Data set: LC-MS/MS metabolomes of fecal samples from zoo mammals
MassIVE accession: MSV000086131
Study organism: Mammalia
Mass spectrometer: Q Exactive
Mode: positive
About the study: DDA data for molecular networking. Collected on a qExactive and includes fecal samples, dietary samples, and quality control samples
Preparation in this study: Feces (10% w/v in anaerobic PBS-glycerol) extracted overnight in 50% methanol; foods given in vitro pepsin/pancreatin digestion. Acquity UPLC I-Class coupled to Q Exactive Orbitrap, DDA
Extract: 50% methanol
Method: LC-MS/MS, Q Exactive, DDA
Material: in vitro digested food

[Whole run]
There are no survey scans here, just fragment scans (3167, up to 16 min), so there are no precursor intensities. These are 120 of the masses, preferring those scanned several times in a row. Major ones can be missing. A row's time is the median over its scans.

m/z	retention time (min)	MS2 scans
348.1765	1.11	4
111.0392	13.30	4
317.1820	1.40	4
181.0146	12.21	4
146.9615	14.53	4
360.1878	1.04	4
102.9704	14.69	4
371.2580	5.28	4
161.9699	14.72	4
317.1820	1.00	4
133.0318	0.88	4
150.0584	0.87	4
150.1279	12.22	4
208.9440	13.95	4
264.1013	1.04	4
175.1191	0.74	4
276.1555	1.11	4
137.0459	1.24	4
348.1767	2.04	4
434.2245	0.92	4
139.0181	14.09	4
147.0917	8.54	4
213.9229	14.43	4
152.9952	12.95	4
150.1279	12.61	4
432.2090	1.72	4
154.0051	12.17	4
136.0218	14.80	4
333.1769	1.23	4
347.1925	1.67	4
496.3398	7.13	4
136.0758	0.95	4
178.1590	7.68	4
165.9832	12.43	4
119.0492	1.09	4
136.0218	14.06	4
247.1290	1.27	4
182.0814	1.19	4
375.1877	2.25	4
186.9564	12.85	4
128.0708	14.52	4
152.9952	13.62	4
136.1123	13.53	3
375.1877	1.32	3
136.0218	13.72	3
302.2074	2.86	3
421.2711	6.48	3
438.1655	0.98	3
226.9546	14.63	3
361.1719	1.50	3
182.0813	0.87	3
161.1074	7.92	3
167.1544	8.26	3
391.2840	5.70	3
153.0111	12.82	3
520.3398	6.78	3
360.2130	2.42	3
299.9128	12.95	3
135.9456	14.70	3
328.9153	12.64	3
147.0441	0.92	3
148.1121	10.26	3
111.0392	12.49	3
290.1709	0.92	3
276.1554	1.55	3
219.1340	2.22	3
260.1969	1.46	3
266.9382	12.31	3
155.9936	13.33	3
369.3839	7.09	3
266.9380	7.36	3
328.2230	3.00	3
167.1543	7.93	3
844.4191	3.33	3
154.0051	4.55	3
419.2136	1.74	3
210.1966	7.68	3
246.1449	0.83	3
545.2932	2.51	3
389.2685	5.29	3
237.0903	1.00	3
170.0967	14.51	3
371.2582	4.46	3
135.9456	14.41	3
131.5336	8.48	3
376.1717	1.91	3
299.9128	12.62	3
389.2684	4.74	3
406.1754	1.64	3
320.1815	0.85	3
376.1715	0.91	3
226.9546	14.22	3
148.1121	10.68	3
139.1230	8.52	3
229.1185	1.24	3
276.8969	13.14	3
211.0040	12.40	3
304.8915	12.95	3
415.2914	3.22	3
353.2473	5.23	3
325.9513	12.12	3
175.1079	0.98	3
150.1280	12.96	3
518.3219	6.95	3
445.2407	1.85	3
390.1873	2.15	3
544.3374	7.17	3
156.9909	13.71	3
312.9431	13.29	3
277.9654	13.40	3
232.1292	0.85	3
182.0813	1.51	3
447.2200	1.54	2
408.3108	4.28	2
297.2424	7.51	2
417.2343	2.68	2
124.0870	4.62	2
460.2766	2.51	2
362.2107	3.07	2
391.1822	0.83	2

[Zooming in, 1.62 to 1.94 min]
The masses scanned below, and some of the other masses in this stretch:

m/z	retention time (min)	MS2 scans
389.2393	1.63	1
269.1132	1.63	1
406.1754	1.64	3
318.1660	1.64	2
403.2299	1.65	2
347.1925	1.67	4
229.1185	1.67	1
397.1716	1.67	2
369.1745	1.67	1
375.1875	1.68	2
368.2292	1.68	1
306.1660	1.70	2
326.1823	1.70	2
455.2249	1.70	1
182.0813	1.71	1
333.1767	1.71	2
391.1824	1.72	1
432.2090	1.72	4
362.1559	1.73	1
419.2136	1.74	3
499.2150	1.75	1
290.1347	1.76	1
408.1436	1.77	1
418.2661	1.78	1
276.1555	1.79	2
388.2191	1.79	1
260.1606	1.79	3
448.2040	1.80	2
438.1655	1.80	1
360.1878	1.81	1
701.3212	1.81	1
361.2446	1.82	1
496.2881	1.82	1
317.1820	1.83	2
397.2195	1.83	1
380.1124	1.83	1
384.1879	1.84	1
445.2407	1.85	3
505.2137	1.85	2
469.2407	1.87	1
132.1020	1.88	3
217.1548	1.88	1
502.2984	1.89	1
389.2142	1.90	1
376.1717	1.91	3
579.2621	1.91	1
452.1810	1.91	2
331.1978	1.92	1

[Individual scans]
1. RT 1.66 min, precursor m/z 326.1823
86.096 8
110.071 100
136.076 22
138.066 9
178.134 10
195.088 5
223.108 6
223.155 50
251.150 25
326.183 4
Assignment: Ion C14H24N5O4+, likely [M+H]+ of C14H23N5O4; structure open. Likely class: Polypeptides.
Annotated peaks:
- 86.096 = C5H12N+
- 110.071 = C5H8N3+
- 136.076 = C8H10NO+
- 138.066 = C6H8N3O+
- 178.134 = C10H16N3+
- 195.088 = C8H11N4O2+
- 223.108 = C11H15N2O3+
- 223.155 = C11H19N4O+
- 251.150 = C12H19N4O2+ loss of C2H5NO2
- 326.183 = C14H24N5O4+ (precursor)

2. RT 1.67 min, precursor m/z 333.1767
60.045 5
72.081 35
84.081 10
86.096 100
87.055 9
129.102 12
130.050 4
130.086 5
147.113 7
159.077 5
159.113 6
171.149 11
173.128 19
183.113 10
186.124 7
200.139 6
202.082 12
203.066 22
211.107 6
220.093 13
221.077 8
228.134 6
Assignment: Composition C13H25N4O6+; not identified further. Likely class: Polypeptides.
Annotated peaks:
- 60.045 = C2H6NO+
- 72.081 = C4H10N+
- 84.081 = C5H10N+
- 86.096 = C5H12N+
- 87.055 = C3H7N2O+
- 129.102 = C6H13N2O+
- 130.050 = C5H8NO3+
- 130.086 = C6H12NO2+
- 147.113 = C6H15N2O2+
- 159.077 = C6H11N2O3+
- 159.113 = C7H15N2O2+
- 171.149 = C9H19N2O+
- 173.128 = C8H17N2O2+
- 183.113 = C9H15N2O2+
- 186.124 = C8H16N3O2+
- 200.139 = C9H18N3O2+
- 202.082 = C7H12N3O4+
- 203.066 = C7H11N2O5+
- 211.107 = C10H15N2O3+
- 220.093 = C7H14N3O5+
- 221.077 = C7H13N2O6+
- 228.134 = C10H18N3O3+

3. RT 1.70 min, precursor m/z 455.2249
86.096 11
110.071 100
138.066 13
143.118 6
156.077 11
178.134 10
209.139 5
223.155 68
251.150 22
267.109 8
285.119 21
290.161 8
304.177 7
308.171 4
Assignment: Ion C19H31N6O7+, likely [M+H]+ of C19H30N6O7; structure open. Likely class: Polypeptides.
Annotated peaks:
- 86.096 = C5H12N+
- 110.071 = C5H8N3+
- 138.066 = C6H8N3O+
- 143.118 = C7H15N2O+
- 156.077 = C6H10N3O2+
- 178.134 = C10H16N3+
- 209.139 = C10H17N4O+
- 223.155 = C11H19N4O+
- 251.150 = C12H19N4O2+
- 267.109 = C11H15N4O4+
- 285.119 = C11H17N4O5+
- 290.161 = C14H20N5O2+
- 304.177 = C15H22N5O2+
- 308.171 = C13H26NO7+

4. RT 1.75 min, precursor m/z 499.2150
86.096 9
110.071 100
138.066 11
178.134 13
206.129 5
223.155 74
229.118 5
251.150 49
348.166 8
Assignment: Ion C20H31N6O9+, likely [M+H]+ of C20H30N6O9; structure open.
Annotated peaks:
- 86.096 = C5H12N+
- 110.071 = C5H8N3+
- 138.066 = C6H8N3O+
- 178.134 = C10H16N3+
- 206.129 = C11H16N3O+
- 223.155 = C11H19N4O+
- 229.118 = C10H17N2O4+
- 251.150 = C12H19N4O2+
Possible structures for C20H30N6O9 [M+H]+ (probability):
- CCC(C)C(NC(=O)C(N)Cc1cnc[nH]1)C(=O)NC(CC(=O)O)C(=O)NC(CC(=O)O)C(=O)O (in silico) 8%
- CC(C)CC(NC(=O)C(N)Cc1cnc[nH]1)C(=O)NC(CC(=O)O)C(=O)NC(CC(=O)O)C(=O)O (in silico) 6%
- none of these 86%

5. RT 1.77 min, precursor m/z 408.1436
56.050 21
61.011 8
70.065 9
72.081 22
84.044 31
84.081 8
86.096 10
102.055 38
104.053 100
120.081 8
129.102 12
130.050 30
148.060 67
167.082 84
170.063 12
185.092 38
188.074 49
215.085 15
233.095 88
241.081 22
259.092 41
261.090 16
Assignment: Ion C15H26N3O8S+, likely [M+H]+ of C15H25N3O8S; structure open.
Annotated peaks:
- 56.050 = C3H6N+
- 61.011 = C2H5S+
- 70.065 = C4H8N+
- 72.081 = C4H10N+
- 84.044 = C4H6NO+
- 84.081 = C5H10N+
- 86.096 = C5H12N+
- 102.055 = C4H8NO2+
- 104.053 = C4H10NS+
- 120.081 = C8H10N+
- 129.102 = C6H13N2O+
- 130.050 = C5H8NO3+
- 148.060 = C5H10NO4+
- 167.082 = C8H11N2O2+
- 170.063 = C8H12NOS+
- 185.092 = C8H13N2O3+
- 188.074 = C8H14NO2S+
- 215.085 = C9H15N2O2S+
- 233.095 = C9H17N2O3S+
- 241.081 = C10H13N2O5+
- 259.092 = C10H15N2O6+
- 261.090 = C10H17N2O4S+
Possible structures for C15H25N3O8S [M+H]+ (probability):
- Met-Glu-Glu, CSCCC(N)C(=O)NC(CCC(=O)O)C(=O)NC(CCC(=O)O)C(=O)O 45%
- none of these 55%

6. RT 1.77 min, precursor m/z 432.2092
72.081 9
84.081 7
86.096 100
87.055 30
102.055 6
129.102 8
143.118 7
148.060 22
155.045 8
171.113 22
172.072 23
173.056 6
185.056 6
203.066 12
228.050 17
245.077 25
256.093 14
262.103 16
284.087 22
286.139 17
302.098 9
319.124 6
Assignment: Ion C17H30N5O8+, likely [M+H]+ of C17H29N5O8; structure open. Likely class: Polypeptides.
Annotated peaks:
- 72.081 = C4H10N+
- 84.081 = C5H10N+
- 86.096 = C5H12N+
- 87.055 = C3H7N2O+
- 102.055 = C4H8NO2+
- 129.102 = C6H13N2O+
- 143.118 = C7H15N2O+
- 148.060 = C5H10NO4+
- 155.045 = C6H7N2O3+
- 171.113 = C8H15N2O2+
- 172.072 = C6H10N3O3+
- 173.056 = C6H9N2O4+
- 185.056 = C7H9N2O4+
- 203.066 = C7H11N2O5+
- 228.050 = C9H10NO6+
- 245.077 = C9H13N2O6+
- 256.093 = C10H14N3O5+
- 262.103 = C9H16N3O6+
- 284.087 = C11H14N3O6+
- 286.139 = C12H20N3O5+
- 302.098 = C11H16N3O7+
- 319.124 = C11H19N4O7+
Possible structures for C17H29N5O8 [M+H]+ (probability):
- CCC(C)C(N)C(=O)NCC(=O)NC(CC(N)=O)C(=O)NC(CCC(=O)O)C(=O)O (in silico) 10%
- none of these 90%

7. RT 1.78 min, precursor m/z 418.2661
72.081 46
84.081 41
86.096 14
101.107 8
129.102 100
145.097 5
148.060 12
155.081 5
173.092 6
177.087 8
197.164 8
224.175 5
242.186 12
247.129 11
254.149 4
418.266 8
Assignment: Ion C18H36N5O6+, likely [M+H]+ of C18H35N5O6; structure open. Likely class: Polypeptides.
Annotated peaks:
- 72.081 = C4H10N+
- 84.081 = C5H10N+
- 86.096 = C5H12N+
- 101.107 = C5H13N2+
- 129.102 = C6H13N2O+
- 145.097 = C6H13N2O2+
- 148.060 = C5H10NO4+
- 155.081 = C7H11N2O2+
- 173.092 = C7H13N2O3+
- 177.087 = C6H13N2O4+
- 197.164 = C11H21N2O+
- 224.175 = C12H22N3O+
- 242.186 = C12H24N3O2+
- 247.129 = C10H19N2O5+
- 418.266 = C18H36N5O6+ (precursor)

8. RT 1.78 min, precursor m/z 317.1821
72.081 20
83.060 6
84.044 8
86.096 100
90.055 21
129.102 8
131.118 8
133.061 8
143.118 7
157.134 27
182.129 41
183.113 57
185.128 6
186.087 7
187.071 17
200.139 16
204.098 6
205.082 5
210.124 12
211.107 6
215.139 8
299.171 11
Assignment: Ion C13H25N4O5+, likely [M+H]+ of C13H24N4O5; structure open.
Annotated peaks:
- 72.081 = C4H10N+
- 83.060 = C4H7N2+
- 84.044 = C4H6NO+
- 86.096 = C5H12N+
- 90.055 = C3H8NO2+
- 129.102 = C6H13N2O+
- 131.118 = C6H15N2O+
- 133.061 = C4H9N2O3+
- 143.118 = C7H15N2O+
- 157.134 = C8H17N2O+
- 182.129 = C9H16N3O+
- 183.113 = C9H15N2O2+
- 185.128 = C9H17N2O2+
- 186.087 = C7H12N3O3+
- 187.071 = C7H11N2O4+
- 200.139 = C9H18N3O2+
- 204.098 = C7H14N3O4+
- 205.082 = C7H13N2O5+
- 210.124 = C10H16N3O2+
- 211.107 = C10H15N2O3+
- 215.139 = C10H19N2O3+
- 299.171 = C13H23N4O4+ loss of H2O
Possible structures for C13H24N4O5 [M+H]+ (probability):
- Leu-Asn-Ala, CC(C)CC(N)C(=O)NC(CC(N)=O)C(=O)NC(C)C(=O)O 11%
- Leu-Ala-Asn, CC(C)CC(N)C(=O)NC(C)C(=O)NC(CC(N)=O)C(=O)O 6%
- COC(=O)CNC(=O)C(CC(N)=O)NC(=O)C(N)CC(C)C (in silico) 3%
- none of these 80%

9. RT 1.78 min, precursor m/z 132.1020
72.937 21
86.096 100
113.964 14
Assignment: Tentatively Isoleucine, CCC(C)C(N)C(=O)O or a related isomer (C6H13NO2, [M+H]+). Likely class: Carboxylic acids and derivatives.
Annotated peaks:
- 86.096 = C5H12N+ loss of CH2O2

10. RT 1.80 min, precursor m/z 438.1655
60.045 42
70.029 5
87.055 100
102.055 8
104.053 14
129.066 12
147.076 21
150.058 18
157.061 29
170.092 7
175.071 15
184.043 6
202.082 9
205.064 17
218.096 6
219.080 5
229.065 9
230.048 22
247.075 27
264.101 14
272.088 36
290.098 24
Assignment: Ion C15H28N5O8S+, likely [M+H]+ of C15H27N5O8S; structure open. Likely class: Polypeptides.
Annotated peaks:
- 60.045 = C2H6NO+
- 70.029 = C3H4NO+
- 87.055 = C3H7N2O+
- 102.055 = C4H8NO2+
- 104.053 = C4H10NS+
- 129.066 = C5H9N2O2+
- 147.076 = C5H11N2O3+
- 150.058 = C5H12NO2S+
- 157.061 = C6H9N2O3+
- 170.092 = C7H12N3O2+
- 175.071 = C6H11N2O4+
- 184.043 = C8H10NO2S+
- 202.082 = C7H12N3O4+
- 218.096 = C8H16N3O2S+
- 219.080 = C8H15N2O3S+
- 229.065 = C9H13N2O3S+
- 230.048 = C9H12NO4S+
- 247.075 = C9H15N2O4S+
- 264.101 = C9H18N3O4S+
- 272.088 = C10H14N3O6+
- 290.098 = C10H16N3O7+
Possible structures for C15H27N5O8S [M+H]+ (probability):
- CSCCC(NC(=O)C(CC(N)=O)NC(=O)C(CO)NC(=O)C(N)CO)C(=O)O (in silico) 20%
- none of these 80%

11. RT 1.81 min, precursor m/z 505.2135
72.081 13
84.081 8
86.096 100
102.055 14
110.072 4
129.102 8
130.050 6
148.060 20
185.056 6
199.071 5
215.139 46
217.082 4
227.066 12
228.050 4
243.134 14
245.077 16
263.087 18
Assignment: Composition C20H33N4O11+; not identified further. Likely class: Polypeptides.
Annotated peaks:
- 72.081 = C4H10N+
- 84.081 = C5H10N+
- 86.096 = C5H12N+
- 102.055 = C4H8NO2+
- 110.072 = C5H8N3+
- 129.102 = C6H13N2O+
- 130.050 = C5H8NO3+
- 148.060 = C5H10NO4+
- 185.056 = C7H9N2O4+
- 199.071 = C8H11N2O4+
- 215.139 = C10H19N2O3+
- 217.082 = C8H13N2O5+
- 227.066 = C9H11N2O5+
- 228.050 = C9H10NO6+
- 243.134 = C11H19N2O4+
- 245.077 = C9H13N2O6+
- 263.087 = C9H15N2O7+

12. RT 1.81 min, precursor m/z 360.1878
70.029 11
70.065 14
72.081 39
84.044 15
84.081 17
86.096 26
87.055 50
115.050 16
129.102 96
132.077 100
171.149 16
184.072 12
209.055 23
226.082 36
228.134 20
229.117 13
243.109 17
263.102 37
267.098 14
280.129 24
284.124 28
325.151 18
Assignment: Tentatively Asn-Gln-Val, CC(C)C(NC(=O)C(CCC(N)=O)NC(=O)C(N)CC(N)=O)C(=O)O or a related isomer (C14H25N5O6, [M+H]+).
Annotated peaks:
- 70.029 = C3H4NO+
- 70.065 = C4H8N+
- 72.081 = C4H10N+
- 84.044 = C4H6NO+
- 84.081 = C5H10N+
- 86.096 = C5H12N+
- 87.055 = C3H7N2O+
- 115.050 = C4H7N2O2+
- 129.102 = C6H13N2O+
- 132.077 = C4H10N3O2+
- 171.149 = C9H19N2O+
- 184.072 = C7H10N3O3+
- 226.082 = C9H12N3O4+
- 228.134 = C10H18N3O3+
- 229.117 = C8H15N5O3+•
- 243.109 = C9H15N4O4+
- 263.102 = C13H15N2O4+
- 267.098 = C12H15N2O5+
- 280.129 = C13H18N3O4+
- 284.124 = C12H18N3O5+ loss of C2H8N2O
- 325.151 = C14H21N4O5+ loss of H2O + NH3
Possible structures for C14H25N5O6 [M+H]+ (probability):
- Asn-Gln-Val, CC(C)C(NC(=O)C(CCC(N)=O)NC(=O)C(N)CC(N)=O)C(=O)O 30%
- none of these 70%

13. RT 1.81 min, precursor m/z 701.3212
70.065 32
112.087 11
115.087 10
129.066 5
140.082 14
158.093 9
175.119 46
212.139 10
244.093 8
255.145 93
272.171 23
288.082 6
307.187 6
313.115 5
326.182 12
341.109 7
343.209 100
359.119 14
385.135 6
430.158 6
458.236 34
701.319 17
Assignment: Ion C27H45N10O12+, likely [M+H]+ of C27H44N10O12; structure open.
Annotated peaks:
- 70.065 = C4H8N+
- 112.087 = C5H10N3+
- 115.087 = C5H11N2O+
- 129.066 = C5H9N2O2+
- 140.082 = C6H10N3O+
- 158.093 = C6H12N3O2+
- 175.119 = C6H15N4O2+
- 212.139 = C10H18N3O2+
- 244.093 = C9H14N3O5+
- 255.145 = C11H19N4O3+
- 272.171 = C11H22N5O3+
- 288.082 = C10H14N3O7+
- 313.115 = C12H17N4O6+
- 326.182 = C14H24N5O4+
- 341.109 = C13H17N4O7+
- 343.209 = C14H27N6O4+
- 385.135 = C15H21N4O8+
- 430.158 = C16H24N5O9+
- 701.319 = C27H45N10O12+ (precursor)
Possible structures for C27H44N10O12 [M+H]+ (probability):
- CC(N)C(=O)NCC(=O)NC(CC(=O)O)C(=O)NC(CC(=O)O)C(=O)NC(C)C(=O)N1CCCC1C(=O)NC(CCCN=C(N)N)C(=O)O 18%
- none of these 82%

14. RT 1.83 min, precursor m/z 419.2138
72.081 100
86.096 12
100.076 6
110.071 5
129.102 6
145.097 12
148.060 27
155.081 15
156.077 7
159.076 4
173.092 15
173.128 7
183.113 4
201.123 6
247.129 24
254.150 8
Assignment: Ion C17H31N4O8+, likely [M+H]+ of C17H30N4O8; structure open.
Annotated peaks:
- 72.081 = C4H10N+
- 86.096 = C5H12N+
- 100.076 = C5H10NO+
- 110.071 = C5H8N3+
- 129.102 = C6H13N2O+
- 145.097 = C6H13N2O2+
- 148.060 = C5H10NO4+
- 155.081 = C7H11N2O2+
- 156.077 = C6H10N3O2+
- 159.076 = C6H11N2O3+
- 173.092 = C7H13N2O3+
- 173.128 = C8H17N2O2+
- 183.113 = C9H15N2O2+
- 201.123 = C9H17N2O3+
- 247.129 = C10H19N2O5+
- 254.150 = C12H20N3O3+

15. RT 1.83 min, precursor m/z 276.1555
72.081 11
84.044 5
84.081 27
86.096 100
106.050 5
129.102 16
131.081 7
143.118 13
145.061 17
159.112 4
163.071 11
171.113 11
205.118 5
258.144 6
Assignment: Ion C11H22N3O5+, likely [M+H]+ of C11H21N3O5; structure open.
Annotated peaks:
- 72.081 = C4H10N+
- 84.044 = C4H6NO+
- 84.081 = C5H10N+
- 86.096 = C5H12N+
- 106.050 = C3H8NO3+
- 129.102 = C6H13N2O+
- 131.081 = C5H11N2O2+
- 143.118 = C7H15N2O+
- 145.061 = C5H9N2O3+
- 159.112 = C7H15N2O2+
- 163.071 = C5H11N2O4+
- 171.113 = C8H15N2O2+
- 205.118 = C8H17N2O4+ loss of C3H5NO
- 258.144 = C11H20N3O4+ loss of H2O

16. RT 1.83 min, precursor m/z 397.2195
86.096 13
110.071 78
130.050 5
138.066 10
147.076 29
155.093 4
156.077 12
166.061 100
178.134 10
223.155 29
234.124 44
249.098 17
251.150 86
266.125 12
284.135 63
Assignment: Tentatively CC(C)CC(N)C(=O)NC(Cc1cnc[nH]1)C(=O)NC(CCC(N)=O)C(=O)O or a related isomer (C17H28N6O5, [M+H]+). Likely class: Polypeptides.
Annotated peaks:
- 86.096 = C5H12N+
- 110.071 = C5H8N3+
- 130.050 = C5H8NO3+
- 138.066 = C6H8N3O+
- 147.076 = C5H11N2O3+
- 155.093 = C6H11N4O+
- 156.077 = C6H10N3O2+
- 166.061 = C7H8N3O2+
- 178.134 = C10H16N3+
- 223.155 = C11H19N4O+
- 234.124 = C12H16N3O2+
- 249.098 = C11H13N4O3+
- 251.150 = C12H19N4O2+
- 266.125 = C11H16N5O3+
- 284.135 = C11H18N5O4+
Possible structures for C17H28N6O5 [M+H]+ (probability):
- CC(C)CC(N)C(=O)NC(Cc1cnc[nH]1)C(=O)NC(CCC(N)=O)C(=O)O 30%
- CCC(C)C(N)C(=O)NC(Cc1cnc[nH]1)C(=O)NC(CCC(N)=O)C(=O)O 15%
- none of these 55%

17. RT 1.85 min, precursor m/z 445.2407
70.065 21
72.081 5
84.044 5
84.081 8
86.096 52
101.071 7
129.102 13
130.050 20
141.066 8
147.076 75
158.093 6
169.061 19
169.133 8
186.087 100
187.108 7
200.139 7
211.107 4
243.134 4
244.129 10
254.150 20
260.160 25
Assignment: Ion C18H33N6O7+, likely [M+H]+ of C18H32N6O7; structure open. Likely class: Polypeptides.
Annotated peaks:
- 70.065 = C4H8N+
- 72.081 = C4H10N+
- 84.044 = C4H6NO+
- 84.081 = C5H10N+
- 86.096 = C5H12N+
- 101.071 = C4H9N2O+
- 129.102 = C6H13N2O+
- 130.050 = C5H8NO3+
- 141.066 = C6H9N2O2+
- 147.076 = C5H11N2O3+
- 158.093 = C6H12N3O2+
- 169.061 = C7H9N2O3+
- 169.133 = C9H17N2O+
- 186.087 = C7H12N3O3+
- 187.108 = C8H15N2O3+
- 200.139 = C9H18N3O2+
- 211.107 = C10H15N2O3+
- 243.134 = C11H19N2O4+
- 244.129 = C10H18N3O4+
- 254.150 = C12H20N3O3+
- 260.160 = C11H22N3O4+

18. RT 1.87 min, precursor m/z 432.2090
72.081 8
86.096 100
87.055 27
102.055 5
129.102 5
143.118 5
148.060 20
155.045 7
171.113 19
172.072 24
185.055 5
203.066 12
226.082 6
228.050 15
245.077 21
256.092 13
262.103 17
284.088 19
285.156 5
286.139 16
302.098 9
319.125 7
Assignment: Ion C17H30N5O8+, likely [M+H]+ of C17H29N5O8; structure open. Likely class: Polypeptides.
Annotated peaks:
- 72.081 = C4H10N+
- 86.096 = C5H12N+
- 87.055 = C3H7N2O+
- 102.055 = C4H8NO2+
- 129.102 = C6H13N2O+
- 143.118 = C7H15N2O+
- 148.060 = C5H10NO4+
- 155.045 = C6H7N2O3+
- 171.113 = C8H15N2O2+
- 172.072 = C6H10N3O3+
- 185.055 = C7H9N2O4+
- 203.066 = C7H11N2O5+
- 226.082 = C9H12N3O4+
- 228.050 = C9H10NO6+
- 245.077 = C9H13N2O6+
- 256.092 = C10H14N3O5+
- 262.103 = C9H16N3O6+
- 284.088 = C11H14N3O6+
- 285.156 = C12H21N4O4+
- 286.139 = C12H20N3O5+
- 302.098 = C11H16N3O7+
- 319.125 = C11H19N4O7+
Possible structures for C17H29N5O8 [M+H]+ (probability):
- CCC(C)C(N)C(=O)NCC(=O)NC(CC(N)=O)C(=O)NC(CCC(=O)O)C(=O)O (in silico) 10%
- none of these 90%

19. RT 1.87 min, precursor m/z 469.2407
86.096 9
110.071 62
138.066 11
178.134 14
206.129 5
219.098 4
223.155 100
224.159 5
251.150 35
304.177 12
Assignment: Ion C20H33N6O7+, likely [M+H]+ of C20H32N6O7; structure open. Likely class: Polypeptides.
Annotated peaks:
- 86.096 = C5H12N+
- 110.071 = C5H8N3+
- 138.066 = C6H8N3O+
- 178.134 = C10H16N3+
- 206.129 = C11H16N3O+
- 219.098 = C8H15N2O5+
- 223.155 = C11H19N4O+
- 251.150 = C12H19N4O2+
- 304.177 = C15H22N5O2+
Possible structures for C20H32N6O7 [M+H]+ (probability):
- CC(C)CC(N)C(=O)NC(Cc1cnc[nH]1)C(=O)NC(C)C(=O)NC(CCC(=O)O)C(=O)O (in silico) 8%
- CCC(C)C(N)C(=O)NC(Cc1cnc[nH]1)C(=O)NC(C)C(=O)NC(CCC(=O)O)C(=O)O (in silico) 4%
- CCC(C)C(NC(=O)C(N)Cc1cnc[nH]1)C(=O)NC(C)C(=O)NC(CCC(=O)O)C(=O)O (in silico) 3%
- none of these 85%

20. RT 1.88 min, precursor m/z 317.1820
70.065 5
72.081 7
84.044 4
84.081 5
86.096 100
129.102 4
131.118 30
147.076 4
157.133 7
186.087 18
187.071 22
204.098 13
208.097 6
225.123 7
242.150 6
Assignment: Ion C13H25N4O5+, likely [M+H]+ of C13H24N4O5; structure open.
Annotated peaks:
- 70.065 = C4H8N+
- 72.081 = C4H10N+
- 84.044 = C4H6NO+
- 84.081 = C5H10N+
- 86.096 = C5H12N+
- 129.102 = C6H13N2O+
- 131.118 = C6H15N2O+
- 147.076 = C5H11N2O3+
- 157.133 = C8H17N2O+
- 186.087 = C7H12N3O3+
- 187.071 = C7H11N2O4+
- 204.098 = C7H14N3O4+
- 208.097 = C11H14NO3+
- 225.123 = C11H17N2O3+ loss of C2H8N2O2
- 242.150 = C11H20N3O3+ loss of C2H5NO2

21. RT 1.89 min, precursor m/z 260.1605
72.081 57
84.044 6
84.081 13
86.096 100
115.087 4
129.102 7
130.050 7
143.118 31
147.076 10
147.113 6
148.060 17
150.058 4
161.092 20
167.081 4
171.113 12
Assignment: Composition C11H22N3O4+; not identified further. Likely class: Polypeptides.
Annotated peaks:
- 72.081 = C4H10N+
- 84.044 = C4H6NO+
- 84.081 = C5H10N+
- 86.096 = C5H12N+
- 115.087 = C5H11N2O+
- 129.102 = C6H13N2O+
- 130.050 = C5H8NO3+
- 143.118 = C7H15N2O+
- 147.076 = C5H11N2O3+
- 147.113 = C6H15N2O2+
- 148.060 = C5H10NO4+
- 161.092 = C6H13N2O3+ loss of C5H9NO
- 167.081 = C8H11N2O2+
- 171.113 = C8H15N2O2+ loss of C3H7NO2

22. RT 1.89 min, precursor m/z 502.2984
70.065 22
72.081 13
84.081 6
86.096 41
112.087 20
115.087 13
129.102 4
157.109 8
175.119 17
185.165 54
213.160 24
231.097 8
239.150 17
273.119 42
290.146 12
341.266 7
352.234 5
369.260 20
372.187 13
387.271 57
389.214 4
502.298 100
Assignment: Ion C21H40N7O7+, likely [M+H]+ of C21H39N7O7; structure open.
Annotated peaks:
- 70.065 = C4H8N+
- 72.081 = C4H10N+
- 84.081 = C5H10N+
- 86.096 = C5H12N+
- 112.087 = C5H10N3+
- 115.087 = C5H11N2O+
- 129.102 = C6H13N2O+
- 157.109 = C6H13N4O+
- 175.119 = C6H15N4O2+
- 185.165 = C10H21N2O+
- 213.160 = C11H21N2O2+
- 231.097 = C9H15N2O5+
- 273.119 = C10H17N4O5+
- 290.146 = C10H20N5O5+
- 341.266 = C16H33N6O2+
- 352.234 = C17H30N5O3+
- 372.187 = C15H26N5O6+
- 387.271 = C17H35N6O4+
- 389.214 = C15H29N6O6+
- 502.298 = C21H40N7O7+ (precursor)
Possible structures for C21H39N7O7 [M+H]+ (probability):
- CCC(C)C(N)C(=O)NC(C(=O)NC(CCCNC(=N)N)C(=O)NC(CC(=O)O)C(=O)O)C(C)C (in silico) 15%
- none of these 85%

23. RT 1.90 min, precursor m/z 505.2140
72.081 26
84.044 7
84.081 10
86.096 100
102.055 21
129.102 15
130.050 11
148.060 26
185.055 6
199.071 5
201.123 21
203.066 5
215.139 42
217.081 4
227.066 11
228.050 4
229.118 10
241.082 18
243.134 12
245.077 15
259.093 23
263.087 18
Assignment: Composition C20H33N4O11+; not identified further.
Annotated peaks:
- 72.081 = C4H10N+
- 84.044 = C4H6NO+
- 84.081 = C5H10N+
- 86.096 = C5H12N+
- 102.055 = C4H8NO2+
- 129.102 = C6H13N2O+
- 130.050 = C5H8NO3+
- 148.060 = C5H10NO4+
- 185.055 = C7H9N2O4+
- 199.071 = C8H11N2O4+
- 201.123 = C9H17N2O3+
- 203.066 = C7H11N2O5+
- 215.139 = C10H19N2O3+
- 217.081 = C8H13N2O5+
- 227.066 = C9H11N2O5+
- 228.050 = C9H10NO6+
- 229.118 = C10H17N2O4+
- 241.082 = C10H13N2O5+
- 243.134 = C11H19N2O4+
- 245.077 = C9H13N2O6+
- 259.093 = C10H15N2O6+
- 263.087 = C9H15N2O7+

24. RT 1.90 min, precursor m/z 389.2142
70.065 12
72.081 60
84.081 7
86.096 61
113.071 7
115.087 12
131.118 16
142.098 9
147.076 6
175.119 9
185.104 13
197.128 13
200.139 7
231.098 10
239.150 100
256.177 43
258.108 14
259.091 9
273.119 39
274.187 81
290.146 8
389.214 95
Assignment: Ion C15H29N6O6+, likely [M+H]+ of C15H28N6O6; structure open. Likely class: Polypeptides.
Annotated peaks:
- 70.065 = C4H8N+
- 72.081 = C4H10N+
- 84.081 = C5H10N+
- 86.096 = C5H12N+
- 113.071 = C5H9N2O+
- 115.087 = C5H11N2O+
- 131.118 = C6H15N2O+
- 142.098 = C6H12N3O+
- 147.076 = C5H11N2O3+
- 175.119 = C6H15N4O2+
- 185.104 = C7H13N4O2+
- 197.128 = C10H17N2O2+
- 200.139 = C9H18N3O2+
- 231.098 = C9H15N2O5+
- 239.150 = C11H19N4O2+
- 256.177 = C11H22N5O2+
- 258.108 = C10H16N3O5+
- 273.119 = C10H17N4O5+
- 274.187 = C11H24N5O3+
- 290.146 = C10H20N5O5+ loss of C5H9NO
- 389.214 = C15H29N6O6+ (precursor)
Possible structures for C15H28N6O6 [M+H]+ (probability):
- Val-Arg-Asp, CC(C)C(N)C(=O)NC(CCCN=C(N)N)C(=O)NC(CC(=O)O)C(=O)O 48%
- none of these 52%

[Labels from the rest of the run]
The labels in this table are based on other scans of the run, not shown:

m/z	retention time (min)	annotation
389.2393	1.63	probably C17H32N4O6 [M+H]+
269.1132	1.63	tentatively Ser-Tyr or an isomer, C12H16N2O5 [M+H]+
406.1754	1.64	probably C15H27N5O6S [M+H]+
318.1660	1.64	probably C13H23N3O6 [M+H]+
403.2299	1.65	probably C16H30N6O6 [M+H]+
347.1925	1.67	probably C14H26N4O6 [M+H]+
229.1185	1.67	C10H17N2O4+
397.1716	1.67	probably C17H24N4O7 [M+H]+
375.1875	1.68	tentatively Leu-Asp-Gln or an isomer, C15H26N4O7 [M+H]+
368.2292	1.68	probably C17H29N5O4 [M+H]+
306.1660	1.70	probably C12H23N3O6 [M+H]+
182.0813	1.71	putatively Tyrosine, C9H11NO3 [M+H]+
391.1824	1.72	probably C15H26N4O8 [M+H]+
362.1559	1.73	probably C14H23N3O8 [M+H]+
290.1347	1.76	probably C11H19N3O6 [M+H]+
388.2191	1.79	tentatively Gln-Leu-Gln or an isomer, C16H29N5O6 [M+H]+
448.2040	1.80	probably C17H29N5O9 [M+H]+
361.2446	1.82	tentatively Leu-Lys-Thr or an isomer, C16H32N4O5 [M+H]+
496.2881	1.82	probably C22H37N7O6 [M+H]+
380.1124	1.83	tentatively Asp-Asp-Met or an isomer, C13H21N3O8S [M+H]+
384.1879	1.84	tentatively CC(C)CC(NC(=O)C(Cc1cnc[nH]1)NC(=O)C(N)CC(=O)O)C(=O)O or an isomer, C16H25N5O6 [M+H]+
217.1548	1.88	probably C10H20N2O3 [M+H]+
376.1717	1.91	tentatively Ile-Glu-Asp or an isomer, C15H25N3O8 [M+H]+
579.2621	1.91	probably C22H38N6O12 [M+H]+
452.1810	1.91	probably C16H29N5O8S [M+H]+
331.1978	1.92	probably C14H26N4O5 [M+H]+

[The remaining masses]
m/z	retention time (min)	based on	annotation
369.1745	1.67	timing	probably [M+Na]+ of the molecule that gives 347.1925 (C14H26N4O6)
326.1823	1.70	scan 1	probably C14H23N5O4 [M+H]+
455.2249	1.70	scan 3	probably C19H30N6O7 [M+H]+
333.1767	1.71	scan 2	C13H25N4O6+
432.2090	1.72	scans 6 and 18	probably C17H29N5O8 [M+H]+
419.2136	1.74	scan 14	probably C17H30N4O8 [M+H]+
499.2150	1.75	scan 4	probably C20H30N6O9 [M+H]+
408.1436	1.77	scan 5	probably C15H25N3O8S [M+H]+
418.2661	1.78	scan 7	probably C18H35N5O6 [M+H]+
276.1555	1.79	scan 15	probably C11H21N3O5 [M+H]+
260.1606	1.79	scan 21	C11H22N3O4+
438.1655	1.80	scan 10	probably C15H27N5O8S [M+H]+
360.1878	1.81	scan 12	tentatively Asn-Gln-Val or an isomer, C14H25N5O6 [M+H]+
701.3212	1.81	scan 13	probably C27H44N10O12 [M+H]+
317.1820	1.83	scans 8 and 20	probably C13H24N4O5 [M+H]+
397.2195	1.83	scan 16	tentatively CC(C)CC(N)C(=O)NC(Cc1cnc[nH]1)C(=O)NC(CCC(N)=O)C(=O)O or an isomer, C17H28N6O5 [M+H]+
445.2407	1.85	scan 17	probably C18H32N6O7 [M+H]+
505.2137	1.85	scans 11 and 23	C20H33N4O11+
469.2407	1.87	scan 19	probably C20H32N6O7 [M+H]+
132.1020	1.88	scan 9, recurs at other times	tentatively Isoleucine or an isomer, C6H13NO2 [M+H]+ (perhaps background, or a peak's tail)
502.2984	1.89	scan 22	probably C21H39N7O7 [M+H]+
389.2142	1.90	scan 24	probably C15H28N6O6 [M+H]+

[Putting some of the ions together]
- At 1.67 min, 2 masses probably come from one molecule, C14H26N4O6: 347.1925 [M+H]+ and 369.1745 [M+Na]+.